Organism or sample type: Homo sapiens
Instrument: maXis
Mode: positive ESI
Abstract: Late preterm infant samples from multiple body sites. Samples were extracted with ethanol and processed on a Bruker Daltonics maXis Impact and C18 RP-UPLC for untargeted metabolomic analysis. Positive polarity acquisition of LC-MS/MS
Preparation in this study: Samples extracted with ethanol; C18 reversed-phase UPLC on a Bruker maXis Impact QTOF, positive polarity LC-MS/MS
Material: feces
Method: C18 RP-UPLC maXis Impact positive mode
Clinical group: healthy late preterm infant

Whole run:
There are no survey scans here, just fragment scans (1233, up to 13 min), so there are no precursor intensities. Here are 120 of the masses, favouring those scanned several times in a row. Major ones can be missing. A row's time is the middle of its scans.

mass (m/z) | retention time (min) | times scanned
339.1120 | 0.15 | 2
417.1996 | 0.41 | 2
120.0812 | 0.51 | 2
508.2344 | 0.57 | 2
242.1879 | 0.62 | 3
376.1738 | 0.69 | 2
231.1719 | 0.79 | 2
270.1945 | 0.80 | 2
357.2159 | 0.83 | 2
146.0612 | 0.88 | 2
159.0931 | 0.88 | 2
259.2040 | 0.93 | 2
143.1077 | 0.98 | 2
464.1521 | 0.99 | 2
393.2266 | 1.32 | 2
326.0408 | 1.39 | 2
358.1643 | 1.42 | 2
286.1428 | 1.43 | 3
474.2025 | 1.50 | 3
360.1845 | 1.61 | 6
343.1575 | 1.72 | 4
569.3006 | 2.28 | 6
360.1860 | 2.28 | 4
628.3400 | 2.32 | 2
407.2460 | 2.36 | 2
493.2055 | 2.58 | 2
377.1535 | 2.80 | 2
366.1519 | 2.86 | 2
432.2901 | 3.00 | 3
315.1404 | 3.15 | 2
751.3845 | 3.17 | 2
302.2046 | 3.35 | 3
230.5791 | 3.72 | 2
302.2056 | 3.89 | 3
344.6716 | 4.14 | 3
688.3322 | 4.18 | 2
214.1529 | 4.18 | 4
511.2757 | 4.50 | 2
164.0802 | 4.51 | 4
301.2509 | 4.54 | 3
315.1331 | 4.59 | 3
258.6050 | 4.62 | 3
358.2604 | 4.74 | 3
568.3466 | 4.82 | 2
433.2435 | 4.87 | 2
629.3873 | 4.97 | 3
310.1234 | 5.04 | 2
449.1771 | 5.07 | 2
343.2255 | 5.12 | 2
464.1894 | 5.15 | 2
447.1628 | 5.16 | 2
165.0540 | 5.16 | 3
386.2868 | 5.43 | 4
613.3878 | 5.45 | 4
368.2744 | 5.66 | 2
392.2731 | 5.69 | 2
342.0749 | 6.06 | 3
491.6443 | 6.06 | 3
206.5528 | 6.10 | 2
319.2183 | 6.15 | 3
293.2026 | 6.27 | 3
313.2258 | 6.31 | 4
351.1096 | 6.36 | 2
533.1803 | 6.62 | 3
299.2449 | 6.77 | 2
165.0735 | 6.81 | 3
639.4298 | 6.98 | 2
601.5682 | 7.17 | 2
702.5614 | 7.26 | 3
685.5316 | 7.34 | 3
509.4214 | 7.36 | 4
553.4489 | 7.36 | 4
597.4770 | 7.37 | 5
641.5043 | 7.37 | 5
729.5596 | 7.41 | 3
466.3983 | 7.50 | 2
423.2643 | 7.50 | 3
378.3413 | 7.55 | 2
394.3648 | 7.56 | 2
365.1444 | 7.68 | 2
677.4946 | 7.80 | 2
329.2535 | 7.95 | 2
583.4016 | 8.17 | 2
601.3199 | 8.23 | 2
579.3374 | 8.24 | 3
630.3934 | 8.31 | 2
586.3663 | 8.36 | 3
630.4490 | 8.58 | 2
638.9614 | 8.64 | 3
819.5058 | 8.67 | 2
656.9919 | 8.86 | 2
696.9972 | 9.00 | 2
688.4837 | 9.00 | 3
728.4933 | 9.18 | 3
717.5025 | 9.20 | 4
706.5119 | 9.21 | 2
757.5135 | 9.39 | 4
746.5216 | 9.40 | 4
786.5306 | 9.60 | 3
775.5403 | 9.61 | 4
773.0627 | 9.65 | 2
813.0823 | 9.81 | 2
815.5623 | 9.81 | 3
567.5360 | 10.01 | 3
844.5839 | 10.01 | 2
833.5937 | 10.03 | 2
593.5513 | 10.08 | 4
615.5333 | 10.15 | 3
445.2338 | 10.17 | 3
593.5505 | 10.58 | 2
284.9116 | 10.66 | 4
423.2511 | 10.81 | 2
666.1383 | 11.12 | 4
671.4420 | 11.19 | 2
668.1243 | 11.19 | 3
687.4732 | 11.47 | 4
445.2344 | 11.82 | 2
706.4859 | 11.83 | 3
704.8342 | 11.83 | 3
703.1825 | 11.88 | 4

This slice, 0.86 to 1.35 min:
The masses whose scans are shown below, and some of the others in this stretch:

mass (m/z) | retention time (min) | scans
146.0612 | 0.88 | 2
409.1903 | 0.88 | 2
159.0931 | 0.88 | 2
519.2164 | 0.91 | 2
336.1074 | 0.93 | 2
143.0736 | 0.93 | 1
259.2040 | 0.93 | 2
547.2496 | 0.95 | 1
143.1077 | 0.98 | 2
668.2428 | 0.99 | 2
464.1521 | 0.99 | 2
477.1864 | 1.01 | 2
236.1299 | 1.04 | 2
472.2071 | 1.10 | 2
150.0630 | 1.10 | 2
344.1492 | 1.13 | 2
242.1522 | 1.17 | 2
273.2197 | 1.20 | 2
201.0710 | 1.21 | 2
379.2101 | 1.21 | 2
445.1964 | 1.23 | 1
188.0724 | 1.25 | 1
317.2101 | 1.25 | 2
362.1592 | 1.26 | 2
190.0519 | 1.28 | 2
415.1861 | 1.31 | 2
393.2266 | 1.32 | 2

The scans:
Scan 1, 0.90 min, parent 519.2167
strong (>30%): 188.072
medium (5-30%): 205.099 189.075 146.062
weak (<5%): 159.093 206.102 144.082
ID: Tentative formulas, best first: C26H35N2O7S+ 0.11.

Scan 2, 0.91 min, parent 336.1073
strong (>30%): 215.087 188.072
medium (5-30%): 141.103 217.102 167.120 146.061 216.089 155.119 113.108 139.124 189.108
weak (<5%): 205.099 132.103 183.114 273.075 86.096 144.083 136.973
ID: Likely metal adduct ion.

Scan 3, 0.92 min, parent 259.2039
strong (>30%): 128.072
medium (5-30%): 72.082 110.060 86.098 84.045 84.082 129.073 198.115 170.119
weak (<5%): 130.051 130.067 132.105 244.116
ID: Tentative formulas, best first: C13H27N2O3+ 0.15. Low-mass fragments fit 86.098 C5H12N+, 84.082 C5H10N+, 72.082 C4H10N+.

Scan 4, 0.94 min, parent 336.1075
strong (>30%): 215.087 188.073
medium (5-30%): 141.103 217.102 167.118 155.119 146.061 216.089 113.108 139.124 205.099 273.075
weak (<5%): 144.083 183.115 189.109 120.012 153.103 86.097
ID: Likely metal adduct ion.

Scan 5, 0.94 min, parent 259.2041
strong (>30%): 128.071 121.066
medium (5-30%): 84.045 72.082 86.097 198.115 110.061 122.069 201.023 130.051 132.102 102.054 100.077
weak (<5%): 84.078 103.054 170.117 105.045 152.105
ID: Low-mass fragments fit 86.097 C5H12N+, 72.082 C4H10N+.

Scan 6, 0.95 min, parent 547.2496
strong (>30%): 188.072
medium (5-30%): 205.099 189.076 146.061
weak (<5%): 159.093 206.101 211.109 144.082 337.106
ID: Tentative formulas, best first: C24H39N2O12+ 0.12.

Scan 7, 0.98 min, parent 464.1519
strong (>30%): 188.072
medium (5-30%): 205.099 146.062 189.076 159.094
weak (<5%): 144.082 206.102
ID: Tentative formulas, best first: C17H26N3O12+ 0.23.

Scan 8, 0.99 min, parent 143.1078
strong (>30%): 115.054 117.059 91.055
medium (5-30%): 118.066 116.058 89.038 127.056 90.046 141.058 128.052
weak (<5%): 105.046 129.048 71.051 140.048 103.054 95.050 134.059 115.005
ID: Ion formula probably C8H15O2+. Much of the strong signal is not assigned to this ion.

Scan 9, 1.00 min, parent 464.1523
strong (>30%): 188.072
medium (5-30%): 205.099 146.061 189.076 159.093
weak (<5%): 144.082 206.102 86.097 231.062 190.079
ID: Tentative formulas, best first: C17H26N3O12+ 0.21.

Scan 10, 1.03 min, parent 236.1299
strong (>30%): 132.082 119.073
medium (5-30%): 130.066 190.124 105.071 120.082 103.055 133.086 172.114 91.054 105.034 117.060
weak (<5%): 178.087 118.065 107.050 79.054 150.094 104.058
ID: Tentatively 2-(3-oxobutylamino)-3-phenylpropanoic acid, CC(=O)CCNC(Cc1ccccc1)C(=O)O (C13H17NO3, [M+H]+). Class: Carboxylic acids and derivatives.
Candidates for C13H17NO3 [M+H]+, with the chance of each: 2-(3-oxobutylamino)-3-phenylpropanoic acid, CC(=O)CCNC(Cc1ccccc1)C(=O)O (60%); other (40%)
Peak assignments: 79.054 C6H7+; 91.054 C7H7+; 103.055 C8H7+; 105.034 C7H5O+; 105.071 C8H9+; 107.050 C7H7O+; 118.065 C8H8N+; 120.082 C8H10N+; 130.066 C9H8N+; 132.082 C9H10N+; 172.114 C12H14N+ (loss of CH2O2 + H2O); 178.087 C10H12NO2+ (loss of C3H6O); 190.124 C12H16NO+ (loss of CH2O2)

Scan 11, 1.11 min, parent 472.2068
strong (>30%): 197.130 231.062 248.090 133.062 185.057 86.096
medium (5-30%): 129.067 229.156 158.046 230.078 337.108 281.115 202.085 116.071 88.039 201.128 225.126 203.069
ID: C19H30N5O9+; most likely C19H29N5O9 as [M+H]+. No structure assigned.
Peak assignments: 86.096 C5H12N+; 88.039 C3H6NO2+; 116.071 C5H10NO2+; 129.067 C5H9N2O2+; 133.062 C4H9N2O3+; 185.057 C7H9N2O4+; 197.130 C10H17N2O2+; 201.128 C14H17O+; 203.069 C7H11N2O5+; 225.126 C11H17N2O3+; 229.156 C11H21N2O3+; 230.078 C8H12N3O5+; 231.062 C8H11N2O6+

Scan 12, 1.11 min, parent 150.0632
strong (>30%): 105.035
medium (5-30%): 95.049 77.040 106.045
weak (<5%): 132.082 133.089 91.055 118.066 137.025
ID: Ion formula C9H9O2+; adduct and structure open. What was isolated is the M+1 isotope of that ion.

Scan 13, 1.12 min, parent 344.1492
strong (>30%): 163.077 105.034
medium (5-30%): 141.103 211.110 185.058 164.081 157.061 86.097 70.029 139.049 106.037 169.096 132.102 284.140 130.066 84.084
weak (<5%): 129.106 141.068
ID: Low-mass fragments fit 86.097 C5H12N+, 70.029 C3H4NO+.

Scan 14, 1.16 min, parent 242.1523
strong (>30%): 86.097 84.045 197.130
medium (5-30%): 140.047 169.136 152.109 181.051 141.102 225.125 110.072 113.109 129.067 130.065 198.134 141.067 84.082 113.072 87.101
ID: [M+H]+ of C11H19N3O3; a weak lead is CC(C)CC1NC(=O)C(CCC(N)=O)NC1=O or something close to it.
Peak assignments: 84.045 C4H6NO+; 84.082 C5H10N+; 86.097 C5H12N+; 110.072 C5H8N3+; 113.072 C5H9N2O+; 113.109 C6H13N2+; 129.067 C5H9N2O2+; 130.065 C9H8N+; 140.047 C5H6N3O2+; 141.067 C6H9N2O2+; 141.102 C7H13N2O+; 152.109 C9H14NO+ (loss of C2H6N2O2); 169.136 C9H17N2O+ (loss of C2H3NO2); 197.130 C10H17N2O2+ (loss of CH3NO); 225.125 C11H17N2O3+ (loss of NH3)

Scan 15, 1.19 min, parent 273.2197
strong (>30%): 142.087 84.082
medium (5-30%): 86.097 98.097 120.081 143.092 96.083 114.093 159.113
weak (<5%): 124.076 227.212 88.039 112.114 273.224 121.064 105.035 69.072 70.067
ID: C14H29N2O3+; most likely C14H28N2O3 as [M+H]+. No structure assigned.
Peak assignments: 84.082 C5H10N+; 86.097 C5H12N+; 96.083 C6H10N+; 98.097 C6H12N+; 114.093 C6H12NO+; 120.081 C8H10N+; 124.076 C7H10NO+; 142.087 C7H12NO2+; 159.113 C7H15N2O2+

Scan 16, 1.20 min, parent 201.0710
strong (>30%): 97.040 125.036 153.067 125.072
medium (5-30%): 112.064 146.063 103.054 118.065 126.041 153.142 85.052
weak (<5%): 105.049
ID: Tentative formulas, best first: C8H13N2O2S+ 0.41. Precursor loses CH4S to 153.067.

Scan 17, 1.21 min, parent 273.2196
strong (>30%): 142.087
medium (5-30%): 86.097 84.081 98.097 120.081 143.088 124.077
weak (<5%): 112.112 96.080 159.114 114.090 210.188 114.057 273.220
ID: C14H29N2O3+; most likely C14H28N2O3 as [M+H]+. No structure assigned.
Peak assignments: 84.081 C5H10N+; 86.097 C5H12N+; 96.080 C6H10N+; 98.097 C6H12N+; 112.112 C7H14N+; 120.081 C8H10N+; 124.077 C7H10NO+; 142.087 C7H12NO2+; 273.220 C14H29N2O3+ precursor

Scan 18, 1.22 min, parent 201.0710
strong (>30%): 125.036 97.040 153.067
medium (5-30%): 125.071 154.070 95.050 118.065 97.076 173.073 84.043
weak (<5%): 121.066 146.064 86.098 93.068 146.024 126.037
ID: Tentative formulas, best first: C8H13N2O2S+ 0.45. Precursor loses CH4S to 153.067.

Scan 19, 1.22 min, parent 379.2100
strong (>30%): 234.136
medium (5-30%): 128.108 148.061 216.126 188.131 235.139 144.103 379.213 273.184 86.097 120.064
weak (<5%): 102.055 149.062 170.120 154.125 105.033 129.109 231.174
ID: Low-mass fragments fit 120.064 C4H10NO3+, 86.097 C5H12N+.

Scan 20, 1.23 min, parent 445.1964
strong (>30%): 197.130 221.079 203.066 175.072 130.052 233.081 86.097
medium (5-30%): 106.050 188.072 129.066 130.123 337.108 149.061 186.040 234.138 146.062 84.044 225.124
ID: Low-mass fragments fit 106.050 C3H8NO3+, 86.097 C5H12N+.

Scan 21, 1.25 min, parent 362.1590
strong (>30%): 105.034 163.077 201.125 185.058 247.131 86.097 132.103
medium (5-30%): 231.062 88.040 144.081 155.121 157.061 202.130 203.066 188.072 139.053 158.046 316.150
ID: Ion formula probably C14H24N3O8+.
Candidates for C14H23N3O8 [M+H]+, with the chance of each: Asp-Asp-Ile, CCC(C)C(NC(=O)C(CC(=O)O)NC(=O)C(N)CC(=O)O)C(=O)O (15%); Asp-Asp-Leu, CC(C)CC(NC(=O)C(CC(=O)O)NC(=O)C(N)CC(=O)O)C(=O)O (13%); other (72%)
Peak assignments: 86.097 C5H12N+; 88.040 C3H6NO2+; 105.034 C7H5O+; 132.103 C6H14NO2+; 139.053 C6H7N2O2+; 144.081 C10H10N+; 157.061 C6H9N2O3+; 158.046 C6H8NO4+; 163.077 C10H11O2+; 185.058 C7H9N2O4+; 188.072 C11H10NO2+; 201.125 C9H17N2O3+; 203.066 C7H11N2O5+; 231.062 C8H11N2O6+; 247.131 C10H19N2O5+; 316.150 C13H22N3O6+ (loss of CH2O2)

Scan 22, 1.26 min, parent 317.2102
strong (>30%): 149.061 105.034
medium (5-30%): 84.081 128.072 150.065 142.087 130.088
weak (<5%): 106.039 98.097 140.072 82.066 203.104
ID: Tentative formulas, best first: C15H29N2O5+ 0.34. Low-mass fragments fit 84.081 C5H10N+.

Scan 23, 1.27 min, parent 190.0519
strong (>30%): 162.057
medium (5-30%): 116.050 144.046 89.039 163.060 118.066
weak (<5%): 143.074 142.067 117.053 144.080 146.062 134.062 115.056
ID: [M+H]+ of C10H7NO3, probably Kynurenic acid, O=C(O)c1cc(=O)c2ccccc2[nH]1.
Candidates for C10H7NO3 [M+H]+, with the chance of each: Kynurenic acid, O=C(O)c1cc(=O)c2ccccc2[nH]1 (78%); 8-hydroxy-2-quinolinecarboxylic acid, O=C(O)c1ccc2cccc(O)c2n1 (5%); other (17%)
Peak assignments: 89.039 C7H5+; 116.050 C8H6N+ (loss of C2H2O3); 118.066 C8H8N+ (loss of C2O3); 144.046 C9H6NO+ (loss of CH2O2); 162.057 C9H8NO2+ (loss of CO)

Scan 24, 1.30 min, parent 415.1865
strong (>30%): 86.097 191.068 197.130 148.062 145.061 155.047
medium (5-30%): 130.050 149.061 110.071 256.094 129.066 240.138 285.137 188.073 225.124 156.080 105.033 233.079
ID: Tentative formulas, best first: C22H27N2O6+ 0.36. Low-mass fragments fit 86.097 C5H12N+.

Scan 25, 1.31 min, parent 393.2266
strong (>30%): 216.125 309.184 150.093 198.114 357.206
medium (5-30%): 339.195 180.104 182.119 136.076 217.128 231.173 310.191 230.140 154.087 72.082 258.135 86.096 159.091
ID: C17H33N2O8+; most likely C17H32N2O8 as [M+H]+. No structure assigned.
Peak assignments: 72.082 C4H10N+; 86.096 C5H12N+; 136.076 C8H10NO+; 150.093 C9H12NO+; 154.087 C8H12NO2+; 159.091 C10H11N2+; 180.104 C10H14NO2+; 182.119 C10H16NO2+; 198.114 C10H16NO3+; 216.125 C10H18NO4+; 230.140 C11H20NO4+; 231.173 C11H23N2O3+; 258.135 C12H20NO5+; 309.184 C16H25N2O4+; 339.195 C17H27N2O5+ (loss of 3 H2O); 357.206 C17H29N2O6+ (loss of 2 H2O)

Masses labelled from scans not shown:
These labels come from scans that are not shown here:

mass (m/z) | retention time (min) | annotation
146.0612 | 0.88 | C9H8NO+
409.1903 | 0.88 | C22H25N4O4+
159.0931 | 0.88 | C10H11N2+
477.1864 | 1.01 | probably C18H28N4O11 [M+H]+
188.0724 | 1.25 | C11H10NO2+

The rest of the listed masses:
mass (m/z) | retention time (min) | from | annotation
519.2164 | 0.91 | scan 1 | no label
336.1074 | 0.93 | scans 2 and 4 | probably a metal adduct ion
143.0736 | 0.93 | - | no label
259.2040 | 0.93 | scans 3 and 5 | no label
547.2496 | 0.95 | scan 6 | no label
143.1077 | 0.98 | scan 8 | tentatively C8H15O2+ (the spectrum may be mixed)
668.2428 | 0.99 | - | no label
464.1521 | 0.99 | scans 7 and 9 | no label
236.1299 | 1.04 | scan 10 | tentatively 2-(3-oxobutylamino)-3-phenylpropanoic acid, C13H17NO3 [M+H]+
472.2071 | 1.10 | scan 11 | probably C19H29N5O9 [M+H]+
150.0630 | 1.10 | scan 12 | perhaps an isotope peak of C9H9O2+
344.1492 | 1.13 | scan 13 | no label
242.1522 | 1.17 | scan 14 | tentatively CC(C)CC1NC(=O)C(CCC(N)=O)NC1=O or an isomer, C11H19N3O3 [M+H]+
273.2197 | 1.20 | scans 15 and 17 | probably C14H28N2O3 [M+H]+
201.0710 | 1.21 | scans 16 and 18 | no label
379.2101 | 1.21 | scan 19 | no label
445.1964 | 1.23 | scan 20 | no label
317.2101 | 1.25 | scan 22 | no label
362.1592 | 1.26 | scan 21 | tentatively C14H24N3O8+
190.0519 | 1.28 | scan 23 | likely Kynurenic acid, C10H7NO3 [M+H]+
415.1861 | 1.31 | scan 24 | no label
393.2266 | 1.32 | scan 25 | probably C17H32N2O8 [M+H]+